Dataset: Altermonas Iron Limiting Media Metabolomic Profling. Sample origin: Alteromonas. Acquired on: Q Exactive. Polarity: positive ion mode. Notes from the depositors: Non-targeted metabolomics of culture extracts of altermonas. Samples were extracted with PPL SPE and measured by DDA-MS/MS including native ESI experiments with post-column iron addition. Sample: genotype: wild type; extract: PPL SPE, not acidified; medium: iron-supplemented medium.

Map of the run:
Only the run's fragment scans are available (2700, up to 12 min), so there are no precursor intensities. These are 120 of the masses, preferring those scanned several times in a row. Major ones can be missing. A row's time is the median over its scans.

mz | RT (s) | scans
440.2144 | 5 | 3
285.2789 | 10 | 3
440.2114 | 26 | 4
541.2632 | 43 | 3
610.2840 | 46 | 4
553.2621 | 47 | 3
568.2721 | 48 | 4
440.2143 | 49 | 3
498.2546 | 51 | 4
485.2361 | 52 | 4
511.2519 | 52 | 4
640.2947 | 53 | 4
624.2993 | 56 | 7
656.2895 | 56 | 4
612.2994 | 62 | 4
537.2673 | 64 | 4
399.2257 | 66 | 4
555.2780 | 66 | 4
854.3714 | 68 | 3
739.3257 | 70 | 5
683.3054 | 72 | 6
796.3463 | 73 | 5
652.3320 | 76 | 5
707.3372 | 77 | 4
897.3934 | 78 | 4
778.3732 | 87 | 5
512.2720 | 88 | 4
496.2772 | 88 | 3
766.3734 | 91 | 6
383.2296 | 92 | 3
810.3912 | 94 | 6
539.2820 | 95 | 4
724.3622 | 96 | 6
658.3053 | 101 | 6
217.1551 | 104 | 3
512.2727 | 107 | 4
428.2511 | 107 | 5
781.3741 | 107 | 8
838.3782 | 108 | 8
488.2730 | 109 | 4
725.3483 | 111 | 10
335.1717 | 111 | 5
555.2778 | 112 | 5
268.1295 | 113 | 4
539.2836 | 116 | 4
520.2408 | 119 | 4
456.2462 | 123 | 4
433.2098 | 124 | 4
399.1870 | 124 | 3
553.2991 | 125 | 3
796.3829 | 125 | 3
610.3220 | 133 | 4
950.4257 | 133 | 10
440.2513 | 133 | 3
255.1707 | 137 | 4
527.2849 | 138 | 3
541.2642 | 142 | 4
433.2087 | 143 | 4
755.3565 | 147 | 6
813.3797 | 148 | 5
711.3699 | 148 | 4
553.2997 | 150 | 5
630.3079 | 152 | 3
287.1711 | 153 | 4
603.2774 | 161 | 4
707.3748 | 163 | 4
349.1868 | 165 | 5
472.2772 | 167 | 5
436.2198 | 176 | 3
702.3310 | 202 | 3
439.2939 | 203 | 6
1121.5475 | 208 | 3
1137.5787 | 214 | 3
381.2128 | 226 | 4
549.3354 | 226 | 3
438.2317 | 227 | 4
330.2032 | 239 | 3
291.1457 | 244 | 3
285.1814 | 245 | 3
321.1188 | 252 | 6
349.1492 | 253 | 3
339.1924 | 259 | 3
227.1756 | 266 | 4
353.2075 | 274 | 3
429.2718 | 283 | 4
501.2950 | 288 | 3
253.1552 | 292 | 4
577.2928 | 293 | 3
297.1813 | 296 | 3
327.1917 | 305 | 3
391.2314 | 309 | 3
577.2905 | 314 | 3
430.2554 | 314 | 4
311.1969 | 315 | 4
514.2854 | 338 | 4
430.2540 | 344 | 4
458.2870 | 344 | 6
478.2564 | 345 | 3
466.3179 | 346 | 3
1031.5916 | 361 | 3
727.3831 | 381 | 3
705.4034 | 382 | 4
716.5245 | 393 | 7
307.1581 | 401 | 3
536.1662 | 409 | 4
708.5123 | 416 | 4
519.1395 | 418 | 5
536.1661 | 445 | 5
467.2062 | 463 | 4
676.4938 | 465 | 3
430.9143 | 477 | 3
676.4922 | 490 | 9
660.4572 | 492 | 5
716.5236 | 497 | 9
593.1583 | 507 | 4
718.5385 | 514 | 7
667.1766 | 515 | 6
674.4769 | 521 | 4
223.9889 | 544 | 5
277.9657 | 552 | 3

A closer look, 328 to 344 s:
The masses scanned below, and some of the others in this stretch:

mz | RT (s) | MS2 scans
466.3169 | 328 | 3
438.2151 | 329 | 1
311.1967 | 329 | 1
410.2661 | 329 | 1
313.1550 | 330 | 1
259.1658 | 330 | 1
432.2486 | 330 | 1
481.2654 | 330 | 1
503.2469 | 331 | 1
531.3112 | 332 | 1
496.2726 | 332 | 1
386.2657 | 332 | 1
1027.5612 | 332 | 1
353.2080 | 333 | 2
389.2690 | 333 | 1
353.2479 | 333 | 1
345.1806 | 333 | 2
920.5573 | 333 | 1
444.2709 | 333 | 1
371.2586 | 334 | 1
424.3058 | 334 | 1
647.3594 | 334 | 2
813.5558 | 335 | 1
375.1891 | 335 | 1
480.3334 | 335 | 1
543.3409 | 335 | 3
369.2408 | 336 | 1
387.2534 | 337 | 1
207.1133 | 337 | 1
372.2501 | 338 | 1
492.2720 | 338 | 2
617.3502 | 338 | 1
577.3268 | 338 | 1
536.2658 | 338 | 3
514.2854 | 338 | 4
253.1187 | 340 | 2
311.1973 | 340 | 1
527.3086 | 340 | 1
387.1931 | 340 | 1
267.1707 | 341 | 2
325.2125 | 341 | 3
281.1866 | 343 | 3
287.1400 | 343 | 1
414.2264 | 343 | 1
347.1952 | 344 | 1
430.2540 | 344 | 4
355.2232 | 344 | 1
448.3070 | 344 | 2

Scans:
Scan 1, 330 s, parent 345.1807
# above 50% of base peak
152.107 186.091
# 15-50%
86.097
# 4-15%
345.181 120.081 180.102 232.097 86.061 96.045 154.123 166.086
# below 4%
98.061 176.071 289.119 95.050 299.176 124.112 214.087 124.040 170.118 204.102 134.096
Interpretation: C19H25N2O4+; most likely C19H24N2O4 as [M+H]+. No structure assigned. (p = 0.84).
Peak formulas, by exact mass: 86.061 = C4H8NO+; 86.097 = C5H12N+; 96.045 = C5H6NO+; 120.081 = C8H10N+; 152.107 = C9H14NO+; 154.123 = C9H16NO+; 166.086 = C9H12NO2+; 180.102 = C10H14NO2+; 186.091 = C12H12NO+; 232.097 = C13H14NO3+; 345.181 = C19H25N2O4+ (precursor)

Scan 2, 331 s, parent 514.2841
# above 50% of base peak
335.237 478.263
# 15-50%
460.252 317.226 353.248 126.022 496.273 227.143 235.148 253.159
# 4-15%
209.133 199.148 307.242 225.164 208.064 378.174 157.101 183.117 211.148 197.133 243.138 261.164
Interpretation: Composition C26H44NO7S+; not identified further. (p = 1.00).
Peak formulas, by exact mass: 126.022 = C2H8NO3S+; 157.101 = C12H13+; 183.117 = C14H15+; 197.133 = C15H17+; 199.148 = C15H19+; 208.064 = C7H14NO4S+; 209.133 = C16H17+; 211.148 = C16H19+; 225.164 = C17H21+; 227.143 = C16H19O+; 235.148 = C18H19+; 243.138 = C16H19O2+; 253.159 = C18H21O+; 261.164 = C20H21+; 307.242 = C23H31+; 317.226 = C24H29+; 335.237 = C24H31O+; 353.248 = C24H33O2+; 460.252 = C26H38NO4S+; 478.263 = C26H40NO5S+; 496.273 = C26H42NO6S+

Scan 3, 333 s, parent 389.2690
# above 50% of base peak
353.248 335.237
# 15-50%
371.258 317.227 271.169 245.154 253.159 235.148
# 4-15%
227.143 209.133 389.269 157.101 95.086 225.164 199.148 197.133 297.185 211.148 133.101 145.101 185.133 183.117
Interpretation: Composition C24H37O4+; not identified further. (p = 1.00).
Peak formulas, by exact mass: 95.086 = C7H11+; 133.101 = C10H13+; 145.101 = C11H13+; 157.101 = C12H13+; 183.117 = C14H15+; 185.133 = C14H17+; 197.133 = C15H17+; 199.148 = C15H19+; 209.133 = C16H17+; 211.148 = C16H19+; 225.164 = C17H21+; 227.143 = C16H19O+; 245.154 = C16H21O2+; 271.169 = C18H23O2+; 317.227 = C24H29+; 335.237 = C24H31O+; 353.248 = C24H33O2+; 371.258 = C24H35O3+; 389.269 = C24H37O4+ (precursor)

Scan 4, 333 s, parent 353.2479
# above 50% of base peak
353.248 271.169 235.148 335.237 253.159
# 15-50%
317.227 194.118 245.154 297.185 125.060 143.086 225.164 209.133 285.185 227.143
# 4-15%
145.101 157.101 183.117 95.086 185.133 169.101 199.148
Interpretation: Composition C24H33O2+; not identified further. This scan alone may not settle the call. (p = 0.96).
Peak formulas, by exact mass: 95.086 = C7H11+; 125.060 = C7H9O2+; 143.086 = C11H11+; 145.101 = C11H13+; 157.101 = C12H13+; 169.101 = C13H13+; 183.117 = C14H15+; 185.133 = C14H17+; 199.148 = C15H19+; 209.133 = C16H17+; 225.164 = C17H21+; 227.143 = C16H19O+; 235.148 = C18H19+; 245.154 = C16H21O2+; 253.159 = C18H21O+; 271.169 = C18H23O2+; 285.185 = C19H25O2+; 297.185 = C20H25O2+; 317.227 = C24H29+; 335.237 = C24H31O+; 353.248 = C24H33O2+ (precursor)

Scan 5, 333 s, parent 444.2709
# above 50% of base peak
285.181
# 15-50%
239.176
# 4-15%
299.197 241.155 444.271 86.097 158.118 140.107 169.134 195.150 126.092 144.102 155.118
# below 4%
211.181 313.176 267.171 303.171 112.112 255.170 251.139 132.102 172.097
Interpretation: C21H38N3O7+; most likely C21H37N3O7 as [M+H]+. No structure assigned. (p = 0.87). Class: Carboxylic acids and derivatives.
Peak formulas, by exact mass: 86.097 = C5H12N+; 126.092 = C7H12NO+; 140.107 = C8H14NO+; 144.102 = C7H14NO2+; 155.118 = C8H15N2O+; 158.118 = C8H16NO2+; 169.134 = C9H17N2O+; 195.150 = C11H19N2O+; 239.176 = C13H23N2O2+; 241.155 = C12H21N2O3+; 285.181 = C14H25N2O4+; 299.197 = C15H27N2O4+; 444.271 = C21H38N3O7+ (precursor)

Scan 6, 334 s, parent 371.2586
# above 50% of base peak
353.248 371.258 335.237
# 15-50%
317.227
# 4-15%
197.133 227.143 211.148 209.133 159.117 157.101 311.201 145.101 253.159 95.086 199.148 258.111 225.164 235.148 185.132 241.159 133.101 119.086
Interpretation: Composition C24H35O3+; not identified further. (p = 1.00).
Peak formulas, by exact mass: 95.086 = C7H11+; 119.086 = C9H11+; 133.101 = C10H13+; 145.101 = C11H13+; 157.101 = C12H13+; 159.117 = C12H15+; 185.132 = C14H17+; 197.133 = C15H17+; 199.148 = C15H19+; 209.133 = C16H17+; 211.148 = C16H19+; 225.164 = C17H21+; 227.143 = C16H19O+; 241.159 = C17H21O+; 253.159 = C18H21O+; 311.201 = C21H27O2+; 317.227 = C24H29+; 335.237 = C24H31O+; 353.248 = C24H33O2+; 371.258 = C24H35O3+ (precursor)

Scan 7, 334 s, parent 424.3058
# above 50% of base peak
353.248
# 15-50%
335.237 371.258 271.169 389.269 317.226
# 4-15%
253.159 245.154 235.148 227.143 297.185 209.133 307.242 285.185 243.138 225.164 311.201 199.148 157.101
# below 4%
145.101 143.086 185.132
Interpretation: Tentatively 7-Ketodeoxycholic acid, CC(CCC(=O)O)C1CCC2C3C(=O)CC4CC(O)CCC4(C)C3CC(O)C12C (C24H38O5, [M+NH4]+). (p = 0.66).
Peak formulas, by exact mass: 157.101 = C12H13+; 199.148 = C15H19+; 209.133 = C16H17+; 225.164 = C17H21+; 227.143 = C16H19O+; 307.242 = C23H31+; 311.201 = C21H27O2+; 335.237 = C24H31O+; 353.248 = C24H33O2+; 371.258 = C24H35O3+; 389.269 = C24H37O4+
Candidates for C24H38O5 [M+NH4]+, with the chance of each: 7-Ketodeoxycholic acid, CC(CCC(=O)O)C1CCC2C3C(=O)CC4CC(O)CCC4(C)C3CC(O)C12C, p=0.66; not listed, p=0.34

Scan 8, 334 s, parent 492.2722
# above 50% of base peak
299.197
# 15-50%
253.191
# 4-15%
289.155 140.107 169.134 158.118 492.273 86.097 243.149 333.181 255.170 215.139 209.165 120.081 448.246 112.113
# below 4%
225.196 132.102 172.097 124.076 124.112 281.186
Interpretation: C25H38N3O7+; most likely C25H37N3O7 as [M+H]+. No structure assigned. (p = 0.81).
Peak formulas, by exact mass: 86.097 = C5H12N+; 112.113 = C7H14N+; 120.081 = C8H10N+; 140.107 = C8H14NO+; 158.118 = C8H16NO2+; 169.134 = C9H17N2O+; 209.165 = C12H21N2O+; 215.139 = C10H19N2O3+; 243.149 = C15H19N2O+; 253.191 = C14H25N2O2+; 255.170 = C13H23N2O3+; 289.155 = C16H21N2O3+; 299.197 = C15H27N2O4+; 333.181 = C18H25N2O4+; 448.246 = C23H34N3O6+; 492.273 = C25H38N3O7+ (precursor)

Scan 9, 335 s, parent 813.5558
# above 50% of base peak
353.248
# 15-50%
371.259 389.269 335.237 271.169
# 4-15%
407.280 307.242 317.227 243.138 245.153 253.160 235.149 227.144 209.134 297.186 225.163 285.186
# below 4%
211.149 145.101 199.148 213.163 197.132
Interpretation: Composition C48H77O10+; not identified further. (p = 1.00).
Peak formulas, by exact mass: 209.134 = C16H17+; 225.163 = C17H21+; 227.144 = C16H19O+; 235.149 = C18H19+; 243.138 = C16H19O2+; 245.153 = C16H21O2+; 253.160 = C18H21O+; 271.169 = C18H23O2+; 285.186 = C19H25O2+; 297.186 = C20H25O2+; 307.242 = C23H31+; 317.227 = C24H29+; 335.237 = C24H31O+; 353.248 = C24H33O2+; 371.259 = C24H35O3+; 389.269 = C24H37O4+; 407.280 = C24H39O5+

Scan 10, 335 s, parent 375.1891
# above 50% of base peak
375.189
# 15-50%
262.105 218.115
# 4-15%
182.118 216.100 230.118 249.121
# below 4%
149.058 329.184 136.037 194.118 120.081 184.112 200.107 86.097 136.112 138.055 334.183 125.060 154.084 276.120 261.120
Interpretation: C18H28N2NaO5+; most likely C18H28N2O5 as [M+Na]+. No structure assigned. This ion alone may not settle the call. (p = 0.85).
Peak formulas, by exact mass: 136.037 = C5H7NNaO2+; 149.058 = C7H10NaO2+; 182.118 = C10H16NO2+; 216.100 = C11H15NNaO2+; 218.115 = C11H17NNaO2+; 230.118 = C14H16NO2+; 249.121 = C11H18N2NaO3+; 262.105 = C12H17NNaO4+; 329.184 = C17H26N2NaO3+; 375.189 = C18H28N2NaO5+ (precursor)

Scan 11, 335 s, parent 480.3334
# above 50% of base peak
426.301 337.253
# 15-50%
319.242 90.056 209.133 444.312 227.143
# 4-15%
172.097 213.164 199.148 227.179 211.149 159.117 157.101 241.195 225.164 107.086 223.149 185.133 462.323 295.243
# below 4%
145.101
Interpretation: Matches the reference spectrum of Ala-CA. Formula C27H45NO6, ion [M+H]+, structure CC(NC(=O)CCC(C)C1CCC2C3C(O)CC4CC(O)CCC4(C)C3CC(O)C12C)C(=O)O.
Peak formulas, by exact mass: 90.056 = C3H8NO2+; 107.086 = C8H11+; 145.101 = C11H13+; 157.101 = C12H13+; 159.117 = C12H15+; 172.097 = C8H14NO3+; 185.133 = C14H17+; 199.148 = C15H19+; 209.133 = C16H17+; 211.149 = C16H19+; 213.164 = C16H21+; 223.149 = C17H19+; 225.164 = C17H21+; 227.143 = C16H19O+; 227.179 = C17H23+; 241.195 = C18H25+; 319.242 = C24H31+; 337.253 = C24H33O+; 426.301 = C27H40NO3+; 444.312 = C27H42NO4+; 462.323 = C27H44NO5+

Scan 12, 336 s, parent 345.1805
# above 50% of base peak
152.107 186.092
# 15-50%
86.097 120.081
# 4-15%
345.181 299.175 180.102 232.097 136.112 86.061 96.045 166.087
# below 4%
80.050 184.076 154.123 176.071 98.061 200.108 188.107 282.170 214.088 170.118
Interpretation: C19H25N2O4+; most likely C19H24N2O4 as [M+H]+. No structure assigned. (p = 0.84).
Peak formulas, by exact mass: 86.061 = C4H8NO+; 86.097 = C5H12N+; 96.045 = C5H6NO+; 120.081 = C8H10N+; 136.112 = C9H14N+; 152.107 = C9H14NO+; 166.087 = C9H12NO2+; 180.102 = C10H14NO2+; 186.092 = C12H12NO+; 232.097 = C13H14NO3+; 299.175 = C18H23N2O2+; 345.181 = C19H25N2O4+ (precursor)

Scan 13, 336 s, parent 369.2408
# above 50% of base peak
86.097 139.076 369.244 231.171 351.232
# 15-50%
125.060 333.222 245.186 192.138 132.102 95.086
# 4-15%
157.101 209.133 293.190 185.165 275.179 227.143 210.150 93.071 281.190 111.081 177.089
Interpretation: Fragments with one fitting formula: 157.101 C12H13+, 132.102 C6H14NO2+, 125.060 C7H9O2+, 111.081 C7H11O+, 95.086 C7H11+, 93.071 C7H9+, 86.097 C5H12N+. Commonly read as 86.097 (leucine or isoleucine immonium), though other structures fit. Candidate ion formulas, none certain: C19H33N2O5+, score 0.34.

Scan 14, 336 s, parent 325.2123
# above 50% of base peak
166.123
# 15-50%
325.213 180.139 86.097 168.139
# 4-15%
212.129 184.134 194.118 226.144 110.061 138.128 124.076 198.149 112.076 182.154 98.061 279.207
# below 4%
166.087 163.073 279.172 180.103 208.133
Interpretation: Composition C17H29N2O4+; not identified further. (p = 0.99).
Peak formulas, by exact mass: 86.097 = C5H12N+; 98.061 = C5H8NO+; 110.061 = C6H8NO+; 112.076 = C6H10NO+; 124.076 = C7H10NO+; 138.128 = C9H16N+; 166.123 = C10H16NO+; 168.139 = C10H18NO+; 180.139 = C11H18NO+; 182.154 = C11H20NO+; 184.134 = C10H18NO2+; 194.118 = C11H16NO2+; 198.149 = C11H20NO2+; 212.129 = C11H18NO3+; 226.144 = C12H20NO3+; 279.207 = C16H27N2O2+; 325.213 = C17H29N2O4+ (precursor)

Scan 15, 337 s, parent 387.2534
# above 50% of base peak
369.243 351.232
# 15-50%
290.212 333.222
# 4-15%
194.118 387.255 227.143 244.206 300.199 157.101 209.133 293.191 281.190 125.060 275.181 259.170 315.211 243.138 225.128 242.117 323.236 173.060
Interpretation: Composition C24H35O4+; not identified further. (p = 0.99).
Peak formulas, by exact mass: 125.060 = C7H9O2+; 157.101 = C12H13+; 173.060 = C11H9O2+; 209.133 = C16H17+; 225.128 = C16H17O+; 227.143 = C16H19O+; 243.138 = C16H19O2+; 259.170 = C17H23O2+; 275.181 = C21H23+; 281.190 = C20H25O+; 293.191 = C21H25O+; 315.211 = C24H27+; 323.236 = C23H31O+; 333.222 = C24H29O+; 351.232 = C24H31O2+; 369.243 = C24H33O3+; 387.255 = C24H35O4+ (precursor)
Candidates, with the chance of each: 3,12-Dioxo-5beta-chol-8(14)-en-24-oic Acid, CC(CCC(=O)O)C1CCC2=C3CCC4CC(=O)CCC4(C)C3CC(=O)C21C as [M+H]+, p=0.20; 12alpha-hydroxy-3,7-diketocholanic acid, CC(CCC(=O)O)C1CCC2C3C(=O)CC4CC(=O)CCC4(C)C3CC(O)C12C as [M+H-H2O]+, p=0.06; not listed, p=0.74

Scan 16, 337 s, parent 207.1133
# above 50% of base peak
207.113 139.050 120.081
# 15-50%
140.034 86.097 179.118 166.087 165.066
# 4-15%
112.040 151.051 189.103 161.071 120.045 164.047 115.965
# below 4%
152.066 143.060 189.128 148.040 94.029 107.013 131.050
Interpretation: Composition C11H15N2O2+; not identified further. (p = 0.98).
Peak formulas, by exact mass: 86.097 = C5H12N+; 112.040 = C5H6NO2+; 120.045 = C7H6NO+; 120.081 = C8H10N+; 139.050 = C6H7N2O2+; 151.051 = C7H7N2O2+; 161.071 = C9H9N2O+; 165.066 = C8H9N2O2+; 166.087 = C9H12NO2+; 179.118 = C10H15N2O+; 189.103 = C11H13N2O+; 207.113 = C11H15N2O2+ (precursor)

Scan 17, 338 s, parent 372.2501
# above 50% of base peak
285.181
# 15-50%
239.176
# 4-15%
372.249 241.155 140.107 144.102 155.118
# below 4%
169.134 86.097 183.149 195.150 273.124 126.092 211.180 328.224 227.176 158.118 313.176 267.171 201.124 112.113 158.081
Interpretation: Candidate ion formulas, none certain: C18H34N3O5+, score 0.41.

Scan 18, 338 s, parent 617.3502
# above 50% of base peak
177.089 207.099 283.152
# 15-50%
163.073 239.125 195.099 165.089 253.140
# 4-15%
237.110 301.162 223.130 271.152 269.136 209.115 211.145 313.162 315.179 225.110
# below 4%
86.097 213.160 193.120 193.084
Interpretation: Ion formula probably C23H45N12O8+. (p = 0.60).
Peak formulas, by exact mass: 163.073 = C6H7N6+; 165.089 = C6H9N6+; 177.089 = C7H9N6+; 195.099 = C7H11N6O+; 207.099 = C8H11N6O+; 209.115 = C8H13N6O+; 211.145 = C11H19N2O2+; 225.110 = C8H13N6O2+; 237.110 = C9H13N6O2+
Candidates for C23H44N12O8 [M+H]+, with the chance of each: COCN(COC)c1nc(NCNc2nc(N(COC)COC)nc(N(COC)COC)n2)nc(N(COC)COC)n1, p=0.21; not listed, p=0.79

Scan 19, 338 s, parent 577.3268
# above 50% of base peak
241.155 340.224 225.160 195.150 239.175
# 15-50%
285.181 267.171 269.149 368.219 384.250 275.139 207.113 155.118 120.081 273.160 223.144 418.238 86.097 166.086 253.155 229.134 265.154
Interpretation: Fragments with one fitting formula: 155.118 C8H15N2O+, 120.081 C8H10N+, 86.097 C5H12N+. Commonly read as 120.081 (phenylalanine immonium), 86.097 (leucine or isoleucine immonium), though other structures fit.

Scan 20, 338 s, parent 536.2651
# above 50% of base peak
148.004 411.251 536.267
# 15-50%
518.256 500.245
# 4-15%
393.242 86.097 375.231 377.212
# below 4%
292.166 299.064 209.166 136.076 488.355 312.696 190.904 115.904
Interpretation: [M+Na]+ of C26H43NO7S; probably CC(CCC(=O)NCCS(=O)(=O)O)C1CCC2C3C(O)CC4CC(=O)CCC4(C)C3CC(O)C12C or a near isomer. (p = 0.80).
Peak formulas, by exact mass: 86.097 = C5H12N+; 411.251 = C24H36NaO4+; 518.256 = C26H41NNaO6S+; 536.267 = C26H43NNaO7S+ (precursor)
Candidates for C26H43NO7S [M+Na]+, with the chance of each: CC(CCC(=O)NCCS(=O)(=O)O)C1CCC2C3C(O)CC4CC(=O)CCC4(C)C3CC(O)C12C, p=0.29; not listed, p=0.71

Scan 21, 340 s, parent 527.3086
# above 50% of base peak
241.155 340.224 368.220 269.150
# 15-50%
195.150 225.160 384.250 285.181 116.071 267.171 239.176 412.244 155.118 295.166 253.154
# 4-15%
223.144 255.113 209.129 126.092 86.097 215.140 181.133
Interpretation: Ion formula probably C25H43N4O8+. (p = 0.63).
Peak formulas, by exact mass: 86.097 = C5H12N+; 116.071 = C5H10NO2+; 126.092 = C7H12NO+; 155.118 = C8H15N2O+; 181.133 = C10H17N2O+; 195.150 = C11H19N2O+; 209.129 = C11H17N2O2+; 215.140 = C10H19N2O3+; 223.144 = C12H19N2O2+; 225.160 = C12H21N2O2+; 239.176 = C13H23N2O2+; 241.155 = C12H21N2O3+; 253.154 = C13H21N2O3+; 255.113 = C15H15N2O2+; 267.171 = C14H23N2O3+; 269.150 = C13H21N2O4+; 285.181 = C14H25N2O4+; 295.166 = C15H23N2O4+; 340.224 = C17H30N3O4+; 384.250 = C19H34N3O5+; 412.244 = C20H34N3O6+

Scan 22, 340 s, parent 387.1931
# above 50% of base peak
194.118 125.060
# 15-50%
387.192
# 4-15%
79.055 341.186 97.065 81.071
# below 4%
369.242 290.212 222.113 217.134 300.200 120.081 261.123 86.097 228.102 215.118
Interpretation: C21H27N2O5+; most likely C21H26N2O5 as [M+H]+. No structure assigned. (p = 0.92).
Peak formulas, by exact mass: 79.055 = C6H7+; 81.071 = C6H9+; 97.065 = C6H9O+; 125.060 = C7H9O2+; 194.118 = C11H16NO2+; 341.186 = C20H25N2O3+; 387.192 = C21H27N2O5+ (precursor)

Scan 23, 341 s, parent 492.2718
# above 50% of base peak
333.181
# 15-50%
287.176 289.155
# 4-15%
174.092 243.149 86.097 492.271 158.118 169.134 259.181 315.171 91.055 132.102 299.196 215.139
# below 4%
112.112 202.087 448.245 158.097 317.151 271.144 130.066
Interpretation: Ion formula probably C25H38N3O7+. (p = 0.52).
Peak formulas, by exact mass: 86.097 = C5H12N+; 91.055 = C7H7+; 132.102 = C6H14NO2+; 158.118 = C8H16NO2+; 169.134 = C9H17N2O+; 174.092 = C11H12NO+; 215.139 = C10H19N2O3+; 243.149 = C15H19N2O+; 259.181 = C16H23N2O+; 287.176 = C17H23N2O2+; 289.155 = C16H21N2O3+; 299.196 = C15H27N2O4+; 315.171 = C18H23N2O3+; 333.181 = C18H25N2O4+; 492.271 = C25H38N3O7+ (precursor)

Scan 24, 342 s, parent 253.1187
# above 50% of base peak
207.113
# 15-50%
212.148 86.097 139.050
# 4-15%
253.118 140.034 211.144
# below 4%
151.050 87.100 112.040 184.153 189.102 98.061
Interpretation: C12H17N2O4+; most likely C12H16N2O4 as [M+H]+. No structure assigned. (p = 0.96).
Peak formulas, by exact mass: 86.097 = C5H12N+; 139.050 = C6H7N2O2+; 140.034 = C6H6NO3+; 207.113 = C11H15N2O2+; 253.118 = C12H17N2O4+ (precursor)
Candidates for C12H16N2O4 [M+H]+, with the chance of each: CCC(C)C(NC(=O)c1ncccc1O)C(=O)O, p=0.16; not listed, p=0.84

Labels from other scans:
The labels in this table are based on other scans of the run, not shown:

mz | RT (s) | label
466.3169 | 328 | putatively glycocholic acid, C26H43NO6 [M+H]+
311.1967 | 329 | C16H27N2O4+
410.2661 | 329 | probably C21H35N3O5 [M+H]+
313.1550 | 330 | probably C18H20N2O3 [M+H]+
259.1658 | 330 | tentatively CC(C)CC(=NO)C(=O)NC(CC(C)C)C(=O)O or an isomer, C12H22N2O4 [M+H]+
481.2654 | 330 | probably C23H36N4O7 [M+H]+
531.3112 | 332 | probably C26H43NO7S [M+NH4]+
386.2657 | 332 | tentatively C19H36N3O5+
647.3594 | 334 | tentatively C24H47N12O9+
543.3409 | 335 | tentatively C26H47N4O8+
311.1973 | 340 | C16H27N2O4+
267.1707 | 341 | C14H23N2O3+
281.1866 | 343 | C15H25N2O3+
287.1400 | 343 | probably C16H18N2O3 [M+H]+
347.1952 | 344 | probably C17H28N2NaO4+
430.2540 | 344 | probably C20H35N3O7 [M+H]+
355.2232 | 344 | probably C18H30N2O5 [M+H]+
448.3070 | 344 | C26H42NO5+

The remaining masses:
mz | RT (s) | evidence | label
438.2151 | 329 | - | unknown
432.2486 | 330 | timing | probably [M+Na]+ of the molecule that gives 410.2661 (C21H35N3O5)
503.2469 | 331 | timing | probably [M+Na]+ of the molecule that gives 481.2654 (C23H36N4O7)
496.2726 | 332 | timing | probably [M+H-H2O]+ of the molecule that gives 531.3112 (C26H43NO7S)
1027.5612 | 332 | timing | probably [2M+H]+ of the molecule that gives 531.3112 (C26H43NO7S)
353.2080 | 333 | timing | probably [M+H]+ of the molecule that gives 375.1891 (C18H28N2O5)
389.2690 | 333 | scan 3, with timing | probably [M+H-H2O]+ of the molecule that gives 424.3058 (tentatively 7-Ketodeoxycholic acid)
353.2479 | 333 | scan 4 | probably C24H33O2+
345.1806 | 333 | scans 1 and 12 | probably C19H24N2O4 [M+H]+
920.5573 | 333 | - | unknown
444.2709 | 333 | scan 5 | probably C21H37N3O7 [M+H]+
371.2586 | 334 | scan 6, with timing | probably [M+H-2H2O]+ of the molecule that gives 424.3058 (tentatively 7-Ketodeoxycholic acid)
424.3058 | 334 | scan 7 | tentatively 7-Ketodeoxycholic acid, C24H38O5 [M+NH4]+
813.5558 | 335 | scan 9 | C48H77O10+
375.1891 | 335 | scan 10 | probably C18H28N2O5 [M+Na]+
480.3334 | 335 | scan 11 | putatively Ala-CA, C27H45NO6 [M+H]+
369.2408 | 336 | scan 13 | unknown
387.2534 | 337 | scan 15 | C24H35O4+
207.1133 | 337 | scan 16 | C11H15N2O2+
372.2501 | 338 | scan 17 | unknown
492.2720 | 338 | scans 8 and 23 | probably C25H37N3O7 [M+H]+
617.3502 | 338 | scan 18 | tentatively C23H45N12O8+
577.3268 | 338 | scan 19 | unknown
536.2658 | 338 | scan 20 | likely CC(CCC(=O)NCCS(=O)(=O)O)C1CCC2C3C(O)CC4CC(=O)CCC4(C)C3CC(O)C12C or an isomer, C26H43NO7S [M+Na]+
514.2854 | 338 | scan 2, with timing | probably [M+H]+ of the molecule that gives 536.2658 (C26H43NO7S)
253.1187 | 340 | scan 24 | probably C12H16N2O4 [M+H]+
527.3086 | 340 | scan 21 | tentatively C25H43N4O8+
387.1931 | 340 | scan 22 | probably C21H26N2O5 [M+H]+
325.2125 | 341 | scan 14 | C17H29N2O4+
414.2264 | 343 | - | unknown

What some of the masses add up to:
- At 329 s, 2 masses probably come from one molecule, C21H35N3O5: 410.2661 [M+H]+ and 432.2486 [M+Na]+.
- At 330 s, 2 masses probably come from one molecule, C23H36N4O7: 481.2654 [M+H]+ and 503.2469 [M+Na]+.
- At 332 s, 3 masses probably come from one molecule, C26H43NO7S: 531.3112 [M+NH4]+, 496.2726 [M+H-H2O]+ and 1027.5612 [2M+H]+.
- At 334 s, 3 masses probably come from one molecule, tentatively 7-Ketodeoxycholic acid (C24H38O5): 424.3058 [M+NH4]+, 389.2690 [M+H-H2O]+ and 371.2586 [M+H-2H2O]+.
- At 335 s, 2 masses probably come from one molecule, C18H28N2O5: 375.1891 [M+Na]+ and 353.2080 [M+H]+.
- At 338 s, 2 masses probably come from one molecule, likely CC(CCC(=O)NCCS(=O)(=O)O)C1CCC2C3C(O)CC4CC(=O)CCC4(C)C3CC(O)C12C or an isomer (C26H43NO7S): 536.2658 [M+Na]+ and 514.2854 [M+H]+.